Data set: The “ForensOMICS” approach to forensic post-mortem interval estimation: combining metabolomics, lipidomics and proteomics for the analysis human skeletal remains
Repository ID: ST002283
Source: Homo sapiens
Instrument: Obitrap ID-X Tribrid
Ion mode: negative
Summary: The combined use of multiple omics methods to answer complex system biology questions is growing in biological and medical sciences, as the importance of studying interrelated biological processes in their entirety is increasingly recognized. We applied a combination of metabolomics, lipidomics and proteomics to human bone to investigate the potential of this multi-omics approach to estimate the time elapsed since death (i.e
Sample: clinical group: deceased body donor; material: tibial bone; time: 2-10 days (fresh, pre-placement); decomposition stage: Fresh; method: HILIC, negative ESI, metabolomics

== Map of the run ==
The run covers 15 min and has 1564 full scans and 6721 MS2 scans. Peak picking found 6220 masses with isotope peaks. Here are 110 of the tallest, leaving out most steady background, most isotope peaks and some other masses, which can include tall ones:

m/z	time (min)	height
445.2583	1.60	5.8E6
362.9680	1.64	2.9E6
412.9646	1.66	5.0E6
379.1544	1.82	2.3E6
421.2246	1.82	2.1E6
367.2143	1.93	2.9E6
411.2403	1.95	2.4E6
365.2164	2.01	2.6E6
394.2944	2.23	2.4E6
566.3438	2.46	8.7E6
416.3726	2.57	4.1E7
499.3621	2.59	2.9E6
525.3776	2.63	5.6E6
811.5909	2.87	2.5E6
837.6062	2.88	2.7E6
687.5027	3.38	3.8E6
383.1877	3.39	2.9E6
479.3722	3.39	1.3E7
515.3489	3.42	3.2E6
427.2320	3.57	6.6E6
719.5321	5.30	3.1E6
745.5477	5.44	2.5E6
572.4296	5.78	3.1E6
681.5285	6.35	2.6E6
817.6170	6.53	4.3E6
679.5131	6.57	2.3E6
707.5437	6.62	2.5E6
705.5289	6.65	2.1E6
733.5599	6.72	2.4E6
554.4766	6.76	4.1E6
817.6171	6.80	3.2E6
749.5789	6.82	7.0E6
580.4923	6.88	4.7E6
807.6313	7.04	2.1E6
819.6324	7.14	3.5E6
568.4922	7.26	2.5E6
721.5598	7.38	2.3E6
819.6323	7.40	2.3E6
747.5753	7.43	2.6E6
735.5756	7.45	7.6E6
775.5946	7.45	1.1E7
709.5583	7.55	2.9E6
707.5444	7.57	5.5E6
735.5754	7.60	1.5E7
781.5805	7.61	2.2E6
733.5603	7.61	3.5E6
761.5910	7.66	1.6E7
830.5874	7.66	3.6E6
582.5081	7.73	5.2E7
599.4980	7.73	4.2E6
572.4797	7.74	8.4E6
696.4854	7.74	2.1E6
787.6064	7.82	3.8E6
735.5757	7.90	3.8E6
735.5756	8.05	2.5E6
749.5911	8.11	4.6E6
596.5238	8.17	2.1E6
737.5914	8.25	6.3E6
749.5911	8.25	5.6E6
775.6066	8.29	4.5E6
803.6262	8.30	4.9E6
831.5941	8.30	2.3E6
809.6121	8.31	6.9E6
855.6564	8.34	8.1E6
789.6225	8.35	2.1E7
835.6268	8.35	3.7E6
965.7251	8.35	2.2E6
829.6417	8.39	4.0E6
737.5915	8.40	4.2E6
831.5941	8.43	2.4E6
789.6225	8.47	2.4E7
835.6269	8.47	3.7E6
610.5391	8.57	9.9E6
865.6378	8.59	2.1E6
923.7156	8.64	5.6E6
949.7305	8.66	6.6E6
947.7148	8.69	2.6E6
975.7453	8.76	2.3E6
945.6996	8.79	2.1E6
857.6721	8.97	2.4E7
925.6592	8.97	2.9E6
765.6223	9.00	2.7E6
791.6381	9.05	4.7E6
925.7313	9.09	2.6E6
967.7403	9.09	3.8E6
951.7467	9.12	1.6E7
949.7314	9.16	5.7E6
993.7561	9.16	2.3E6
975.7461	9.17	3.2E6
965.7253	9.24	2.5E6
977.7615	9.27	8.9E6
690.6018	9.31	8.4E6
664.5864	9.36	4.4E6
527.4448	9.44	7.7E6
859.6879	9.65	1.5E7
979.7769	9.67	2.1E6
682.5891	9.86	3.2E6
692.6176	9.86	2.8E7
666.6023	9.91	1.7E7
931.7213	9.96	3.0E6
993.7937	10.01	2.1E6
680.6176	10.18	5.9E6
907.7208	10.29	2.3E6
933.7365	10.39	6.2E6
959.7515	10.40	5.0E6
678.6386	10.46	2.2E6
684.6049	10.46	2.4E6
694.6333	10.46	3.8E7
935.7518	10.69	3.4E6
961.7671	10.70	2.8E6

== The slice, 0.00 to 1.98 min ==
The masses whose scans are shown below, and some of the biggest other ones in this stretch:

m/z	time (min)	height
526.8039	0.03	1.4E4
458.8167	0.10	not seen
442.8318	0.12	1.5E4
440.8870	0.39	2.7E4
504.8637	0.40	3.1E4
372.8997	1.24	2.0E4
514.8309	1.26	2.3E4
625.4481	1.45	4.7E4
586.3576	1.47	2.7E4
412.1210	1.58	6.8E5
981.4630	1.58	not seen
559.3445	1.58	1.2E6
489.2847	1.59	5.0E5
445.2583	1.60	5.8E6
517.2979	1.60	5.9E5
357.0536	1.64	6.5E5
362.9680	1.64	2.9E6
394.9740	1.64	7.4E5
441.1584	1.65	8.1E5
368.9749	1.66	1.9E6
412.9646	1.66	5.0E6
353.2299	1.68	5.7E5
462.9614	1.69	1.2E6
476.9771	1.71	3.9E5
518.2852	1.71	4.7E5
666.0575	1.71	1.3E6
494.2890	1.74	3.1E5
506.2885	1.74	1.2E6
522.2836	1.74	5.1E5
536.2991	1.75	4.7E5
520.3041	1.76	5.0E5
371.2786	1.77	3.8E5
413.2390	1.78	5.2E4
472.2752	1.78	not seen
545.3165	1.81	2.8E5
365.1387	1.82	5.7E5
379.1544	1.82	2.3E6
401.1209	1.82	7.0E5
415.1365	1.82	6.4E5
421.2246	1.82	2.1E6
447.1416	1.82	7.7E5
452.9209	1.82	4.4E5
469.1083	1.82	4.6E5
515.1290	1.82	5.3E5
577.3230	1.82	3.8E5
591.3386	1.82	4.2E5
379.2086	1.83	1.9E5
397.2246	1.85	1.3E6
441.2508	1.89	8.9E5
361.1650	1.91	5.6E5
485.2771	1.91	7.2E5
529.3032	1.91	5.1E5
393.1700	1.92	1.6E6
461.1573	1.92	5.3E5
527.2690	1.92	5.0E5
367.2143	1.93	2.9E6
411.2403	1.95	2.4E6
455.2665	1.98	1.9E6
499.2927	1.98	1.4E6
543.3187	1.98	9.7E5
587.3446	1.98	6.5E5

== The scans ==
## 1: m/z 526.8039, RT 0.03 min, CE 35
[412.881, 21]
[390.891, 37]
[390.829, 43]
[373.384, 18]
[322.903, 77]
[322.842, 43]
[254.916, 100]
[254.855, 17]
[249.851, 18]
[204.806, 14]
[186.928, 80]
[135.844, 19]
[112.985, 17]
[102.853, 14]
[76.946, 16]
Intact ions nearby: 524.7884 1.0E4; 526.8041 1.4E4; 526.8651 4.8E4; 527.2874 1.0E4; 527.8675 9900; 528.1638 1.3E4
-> Reads as inorganic or metal-containing ion. (p = 0.80) The spectrum may be mixed.

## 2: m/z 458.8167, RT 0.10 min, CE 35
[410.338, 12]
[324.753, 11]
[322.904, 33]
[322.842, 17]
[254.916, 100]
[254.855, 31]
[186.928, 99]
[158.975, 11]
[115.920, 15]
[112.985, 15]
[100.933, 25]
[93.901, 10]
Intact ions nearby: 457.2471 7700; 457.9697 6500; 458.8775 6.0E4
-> Reads as inorganic or metal-containing ion. (p = 0.80)

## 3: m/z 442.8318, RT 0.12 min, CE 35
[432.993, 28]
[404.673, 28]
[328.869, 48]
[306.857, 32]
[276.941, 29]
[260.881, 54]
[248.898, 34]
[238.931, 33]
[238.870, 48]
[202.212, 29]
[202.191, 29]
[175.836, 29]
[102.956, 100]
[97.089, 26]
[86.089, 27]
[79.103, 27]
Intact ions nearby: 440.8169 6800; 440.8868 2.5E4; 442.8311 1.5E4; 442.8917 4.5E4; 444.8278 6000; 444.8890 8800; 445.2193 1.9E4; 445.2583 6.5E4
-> Reads as inorganic or metal-containing ion. (p = 0.65) The spectrum may be mixed.

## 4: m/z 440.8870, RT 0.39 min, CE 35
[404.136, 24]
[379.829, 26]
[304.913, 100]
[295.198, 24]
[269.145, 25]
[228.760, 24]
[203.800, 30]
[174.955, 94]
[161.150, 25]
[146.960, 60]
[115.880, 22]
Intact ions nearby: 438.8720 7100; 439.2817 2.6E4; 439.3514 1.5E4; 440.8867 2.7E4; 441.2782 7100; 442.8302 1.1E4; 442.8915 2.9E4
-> Reads as inorganic or metal-containing ion. This scan alone may not settle the call. (p = 0.78)

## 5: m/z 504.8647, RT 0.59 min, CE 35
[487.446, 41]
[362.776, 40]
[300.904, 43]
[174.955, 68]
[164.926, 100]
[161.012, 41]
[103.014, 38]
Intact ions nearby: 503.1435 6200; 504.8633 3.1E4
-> Reads as inorganic or metal-containing ion. (p = 0.65)

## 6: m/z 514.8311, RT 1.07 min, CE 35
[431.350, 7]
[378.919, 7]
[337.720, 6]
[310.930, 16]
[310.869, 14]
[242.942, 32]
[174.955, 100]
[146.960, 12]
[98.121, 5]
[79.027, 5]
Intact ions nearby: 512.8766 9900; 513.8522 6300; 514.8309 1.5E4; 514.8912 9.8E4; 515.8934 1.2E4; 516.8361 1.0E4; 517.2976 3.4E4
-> Reads as inorganic or metal-containing ion. (p = 0.80) The spectrum may be mixed.

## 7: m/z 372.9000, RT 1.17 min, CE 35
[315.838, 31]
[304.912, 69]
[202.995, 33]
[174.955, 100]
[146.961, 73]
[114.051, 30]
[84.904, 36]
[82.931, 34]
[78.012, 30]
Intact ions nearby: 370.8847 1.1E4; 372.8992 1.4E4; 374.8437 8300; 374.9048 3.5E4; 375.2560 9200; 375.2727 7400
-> Reads as inorganic or metal-containing ion. (p = 0.65)

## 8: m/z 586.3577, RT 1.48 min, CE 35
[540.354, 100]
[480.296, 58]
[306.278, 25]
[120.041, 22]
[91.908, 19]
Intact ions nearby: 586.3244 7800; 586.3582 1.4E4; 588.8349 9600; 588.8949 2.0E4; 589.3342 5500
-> Tentative formulas, best first: C30H52NO10- 0.31. Mass differences fit CH2O2 to 540.354.

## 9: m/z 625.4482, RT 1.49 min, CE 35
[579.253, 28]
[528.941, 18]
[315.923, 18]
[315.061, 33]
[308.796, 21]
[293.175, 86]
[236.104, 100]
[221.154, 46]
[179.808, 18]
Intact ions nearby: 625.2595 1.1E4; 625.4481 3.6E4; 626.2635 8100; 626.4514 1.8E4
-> Tentative formulas, best first: C39H61O6- 0.16.

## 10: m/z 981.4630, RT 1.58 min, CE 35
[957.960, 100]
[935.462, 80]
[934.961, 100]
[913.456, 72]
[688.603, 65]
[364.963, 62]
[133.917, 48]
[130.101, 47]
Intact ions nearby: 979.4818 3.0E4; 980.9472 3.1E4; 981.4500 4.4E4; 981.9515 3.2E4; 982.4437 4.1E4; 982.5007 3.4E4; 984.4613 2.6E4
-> The ion is C46H65N10O14-. Another ion of the same compound would help confirm this. Much of the strong signal is not assigned to this ion.

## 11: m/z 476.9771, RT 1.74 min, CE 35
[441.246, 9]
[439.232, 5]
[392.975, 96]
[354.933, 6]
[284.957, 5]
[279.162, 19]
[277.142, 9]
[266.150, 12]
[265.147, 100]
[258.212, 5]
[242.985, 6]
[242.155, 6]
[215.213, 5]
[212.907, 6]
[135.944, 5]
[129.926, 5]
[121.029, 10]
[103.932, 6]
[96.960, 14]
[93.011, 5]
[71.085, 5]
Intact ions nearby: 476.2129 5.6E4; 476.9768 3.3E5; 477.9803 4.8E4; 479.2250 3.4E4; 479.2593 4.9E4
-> Reads as inorganic or metal-containing ion. This scan alone may not settle the call. (p = 0.78)

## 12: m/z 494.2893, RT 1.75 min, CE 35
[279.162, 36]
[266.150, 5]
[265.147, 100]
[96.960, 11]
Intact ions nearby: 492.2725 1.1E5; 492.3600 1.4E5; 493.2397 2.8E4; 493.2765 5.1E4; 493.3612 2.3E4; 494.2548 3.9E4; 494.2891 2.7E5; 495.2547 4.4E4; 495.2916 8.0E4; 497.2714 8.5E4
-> Tentative formulas, best first: C27H44NO5S- 0.17.

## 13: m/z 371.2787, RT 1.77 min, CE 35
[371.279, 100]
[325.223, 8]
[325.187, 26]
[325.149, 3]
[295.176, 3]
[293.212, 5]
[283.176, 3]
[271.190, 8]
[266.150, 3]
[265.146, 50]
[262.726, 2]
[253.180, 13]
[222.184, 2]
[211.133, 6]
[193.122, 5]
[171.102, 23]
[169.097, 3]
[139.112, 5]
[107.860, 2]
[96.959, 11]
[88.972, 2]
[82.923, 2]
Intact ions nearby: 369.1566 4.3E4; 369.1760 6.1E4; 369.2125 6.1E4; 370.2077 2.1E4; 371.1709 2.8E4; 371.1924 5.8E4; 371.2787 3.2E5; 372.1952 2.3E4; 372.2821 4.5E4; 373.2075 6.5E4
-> Likely formula C21H40O5 ([M-H]-, ion C21H39O5-).

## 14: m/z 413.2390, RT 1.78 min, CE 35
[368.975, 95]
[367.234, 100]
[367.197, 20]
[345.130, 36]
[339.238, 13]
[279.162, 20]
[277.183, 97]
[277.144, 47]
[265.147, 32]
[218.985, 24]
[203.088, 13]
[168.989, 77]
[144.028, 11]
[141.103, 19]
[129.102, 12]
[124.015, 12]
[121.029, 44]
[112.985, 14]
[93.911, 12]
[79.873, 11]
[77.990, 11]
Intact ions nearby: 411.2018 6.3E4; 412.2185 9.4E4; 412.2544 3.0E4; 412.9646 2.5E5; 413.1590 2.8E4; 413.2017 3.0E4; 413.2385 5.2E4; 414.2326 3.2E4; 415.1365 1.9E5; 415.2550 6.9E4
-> Mass differences fit CH2O2 to 367.234. The spectrum may be mixed.

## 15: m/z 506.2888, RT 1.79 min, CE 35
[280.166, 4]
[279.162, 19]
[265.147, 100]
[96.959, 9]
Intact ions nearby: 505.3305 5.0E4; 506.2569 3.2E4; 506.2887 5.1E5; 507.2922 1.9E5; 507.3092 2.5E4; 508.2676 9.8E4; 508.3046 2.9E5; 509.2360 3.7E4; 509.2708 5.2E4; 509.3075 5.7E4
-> Tentative formulas, best first: C28H44NO5S- 0.16.

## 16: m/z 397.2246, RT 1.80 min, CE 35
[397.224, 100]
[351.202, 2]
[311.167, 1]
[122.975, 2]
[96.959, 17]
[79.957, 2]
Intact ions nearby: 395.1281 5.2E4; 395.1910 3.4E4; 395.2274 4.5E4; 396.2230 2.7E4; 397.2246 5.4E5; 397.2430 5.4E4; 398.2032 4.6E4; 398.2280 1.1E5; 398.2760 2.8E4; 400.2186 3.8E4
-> [M-H]- of C18H38O7S; a weak lead is 2-[2-(2-dodecoxyethoxy)ethoxy]ethyl hydrogen sulfate, CCCCCCCCCCCCOCCOCCOCCOS(=O)(=O)O or something close to it. (p = 0.58). Class: Organic sulfuric acids and derivatives.
Peak assignments: 397.224 = precursor; 311.167 = C17H27O3S-; 122.975 = C2H3O4S-; 96.959 = HO4S-

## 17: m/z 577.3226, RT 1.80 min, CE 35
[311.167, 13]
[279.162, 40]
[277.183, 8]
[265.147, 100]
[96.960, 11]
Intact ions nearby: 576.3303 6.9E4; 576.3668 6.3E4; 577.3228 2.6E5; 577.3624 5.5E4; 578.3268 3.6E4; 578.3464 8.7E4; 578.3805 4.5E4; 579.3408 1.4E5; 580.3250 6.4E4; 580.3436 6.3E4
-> Tentative formulas, best first: C32H51O5P2- 0.22.

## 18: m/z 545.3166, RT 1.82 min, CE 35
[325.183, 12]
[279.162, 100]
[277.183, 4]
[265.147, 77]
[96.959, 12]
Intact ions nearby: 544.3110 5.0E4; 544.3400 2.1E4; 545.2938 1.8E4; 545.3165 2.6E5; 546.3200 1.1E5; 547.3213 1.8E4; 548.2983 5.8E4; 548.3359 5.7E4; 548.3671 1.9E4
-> Tentative formulas, best first: C28H49O8S- 0.14; C29H45N4O4S- 0.12.

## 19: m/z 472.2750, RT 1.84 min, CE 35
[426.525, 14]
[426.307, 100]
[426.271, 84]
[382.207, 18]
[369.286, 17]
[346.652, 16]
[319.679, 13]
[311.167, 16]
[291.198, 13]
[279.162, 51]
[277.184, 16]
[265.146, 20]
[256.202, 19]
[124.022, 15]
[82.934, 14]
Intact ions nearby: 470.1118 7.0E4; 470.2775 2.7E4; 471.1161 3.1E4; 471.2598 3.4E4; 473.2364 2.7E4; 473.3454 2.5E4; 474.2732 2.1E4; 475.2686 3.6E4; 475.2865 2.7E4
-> Best ion formula, uncertain: C21H38N5O7-. This scan alone may not settle the call. (p = 0.67).
Peak assignments: 426.271 = C20H36N5O5- (loss of CH2O2); 382.207 = C17H28N5O5- (loss of C4H10O2); 369.286 = C19H37N4O3- (loss of C2HNO4); 256.202 = C13H26N3O2-

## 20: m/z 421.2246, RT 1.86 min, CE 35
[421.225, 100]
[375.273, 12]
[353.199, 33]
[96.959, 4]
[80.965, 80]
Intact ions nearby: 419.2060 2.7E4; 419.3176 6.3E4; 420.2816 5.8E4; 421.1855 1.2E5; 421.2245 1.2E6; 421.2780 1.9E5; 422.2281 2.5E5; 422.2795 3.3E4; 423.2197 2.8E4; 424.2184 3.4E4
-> Likely Docusate, CCCCC(CC)COC(=O)CC(C(=O)OCC(CC)CCCC)S(=O)(=O)O or a close isomer (C20H38O7S, [M-H]-). (p = 0.76).
Possible structures for C20H38O7S [M-H]- (probability): Docusate, CCCCC(CC)COC(=O)CC(C(=O)OCC(CC)CCCC)S(=O)(=O)O, p=49%; 1,4-dioctoxy-1,4-dioxobutane-2-sulfonic acid, CCCCCCCCOC(=O)CC(C(=O)OCCCCCCCC)S(=O)(=O)O, p=10%; CC(COC(=O)CC(C(=O)OCC(C)CC(C)(C)C)S(=O)(=O)O)CC(C)(C)C, p=7%; 1,4-di(octan-3-yloxy)-1,4-dioxobutane-2-sulfonic acid, CCCCCC(CC)OC(=O)CC(C(=O)OC(CC)CCCCC)S(=O)(=O)O, p=4%; 2,3-bis(2-ethylhexyl)-2-sulfobutanedioic acid, CCCCC(CC)CC(C(=O)O)C(CC(CC)CCCC)(C(=O)O)S(=O)(=O)O, p=4%; something else, p=26%
Peak assignments: 421.225 = precursor; 353.199 = C16H33O6S- (loss of C4H4O); 96.959 = HO4S-; 80.965 = HO3S-

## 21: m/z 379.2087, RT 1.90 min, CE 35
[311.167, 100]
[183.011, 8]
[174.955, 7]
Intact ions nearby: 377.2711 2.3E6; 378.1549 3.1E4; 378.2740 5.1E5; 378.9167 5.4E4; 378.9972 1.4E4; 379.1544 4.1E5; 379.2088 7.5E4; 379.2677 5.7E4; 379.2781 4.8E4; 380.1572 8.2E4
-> Tentative formulas, best first: C17H35N2O3S2- 0.32. The spectrum may be mixed.

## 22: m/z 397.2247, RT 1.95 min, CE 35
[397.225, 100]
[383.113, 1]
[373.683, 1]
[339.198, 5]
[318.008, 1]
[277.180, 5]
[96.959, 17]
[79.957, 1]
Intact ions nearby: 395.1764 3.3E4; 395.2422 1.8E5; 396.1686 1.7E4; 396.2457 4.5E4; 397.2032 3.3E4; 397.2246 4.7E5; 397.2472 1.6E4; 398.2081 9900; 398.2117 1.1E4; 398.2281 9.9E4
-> [M-H]- of C18H38O7S; a weak lead is 2-[2-(2-dodecoxyethoxy)ethoxy]ethyl hydrogen sulfate, CCCCCCCCCCCCOCCOCCOCCOS(=O)(=O)O or something close to it. (p = 0.58). Class: Organic sulfuric acids and derivatives.
Peak assignments: 397.225 = precursor; 277.180 = C17H25O3-; 96.959 = HO4S-

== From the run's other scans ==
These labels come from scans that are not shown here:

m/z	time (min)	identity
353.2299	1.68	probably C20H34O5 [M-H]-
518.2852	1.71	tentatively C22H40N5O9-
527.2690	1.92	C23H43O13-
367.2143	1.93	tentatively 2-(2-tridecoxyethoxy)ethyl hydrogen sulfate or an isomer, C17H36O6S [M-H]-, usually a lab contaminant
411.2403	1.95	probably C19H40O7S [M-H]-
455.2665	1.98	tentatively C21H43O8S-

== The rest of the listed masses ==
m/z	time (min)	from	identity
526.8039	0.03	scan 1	probably an inorganic or metal-containing ion
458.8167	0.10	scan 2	probably an inorganic or metal-containing ion (not in the survey scan, so doubtful)
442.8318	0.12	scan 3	probably an inorganic or metal-containing ion
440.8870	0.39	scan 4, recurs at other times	probably an inorganic or metal-containing ion (perhaps background, or a peak's tail)
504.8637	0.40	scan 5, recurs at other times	probably an inorganic or metal-containing ion (perhaps background, or a peak's tail)
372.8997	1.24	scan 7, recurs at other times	probably an inorganic or metal-containing ion (perhaps background, or a peak's tail)
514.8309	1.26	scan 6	probably an inorganic or metal-containing ion
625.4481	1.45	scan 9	unknown
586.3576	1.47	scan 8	unknown
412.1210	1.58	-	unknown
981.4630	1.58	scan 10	probably C46H65N10O14- (the spectrum may be mixed) (not in the survey scan, so doubtful)
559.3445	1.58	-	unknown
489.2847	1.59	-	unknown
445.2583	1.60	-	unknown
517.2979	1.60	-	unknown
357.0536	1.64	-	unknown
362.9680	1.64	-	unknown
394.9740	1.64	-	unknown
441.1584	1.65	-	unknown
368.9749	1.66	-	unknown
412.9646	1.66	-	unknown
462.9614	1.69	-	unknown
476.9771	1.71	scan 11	probably an inorganic or metal-containing ion
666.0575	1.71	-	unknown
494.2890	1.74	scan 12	unknown
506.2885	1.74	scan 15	unknown
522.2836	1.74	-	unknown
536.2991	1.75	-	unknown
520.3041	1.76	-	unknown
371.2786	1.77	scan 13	probably C21H40O5 [M-H]-
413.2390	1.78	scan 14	unknown
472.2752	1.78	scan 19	tentatively C21H38N5O7- (not in the survey scan, so doubtful)
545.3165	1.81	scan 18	unknown
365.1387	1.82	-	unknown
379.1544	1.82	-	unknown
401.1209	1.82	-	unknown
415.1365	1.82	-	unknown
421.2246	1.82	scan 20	likely Docusate or an isomer, C20H38O7S [M-H]-, usually a lab contaminant
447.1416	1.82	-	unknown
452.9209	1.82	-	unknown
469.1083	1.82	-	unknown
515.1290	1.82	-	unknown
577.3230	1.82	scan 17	unknown
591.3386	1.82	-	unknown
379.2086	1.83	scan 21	unknown
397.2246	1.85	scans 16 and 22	tentatively 2-[2-(2-dodecoxyethoxy)ethoxy]ethyl hydrogen sulfate or an isomer, C18H38O7S [M-H]-, usually a lab contaminant
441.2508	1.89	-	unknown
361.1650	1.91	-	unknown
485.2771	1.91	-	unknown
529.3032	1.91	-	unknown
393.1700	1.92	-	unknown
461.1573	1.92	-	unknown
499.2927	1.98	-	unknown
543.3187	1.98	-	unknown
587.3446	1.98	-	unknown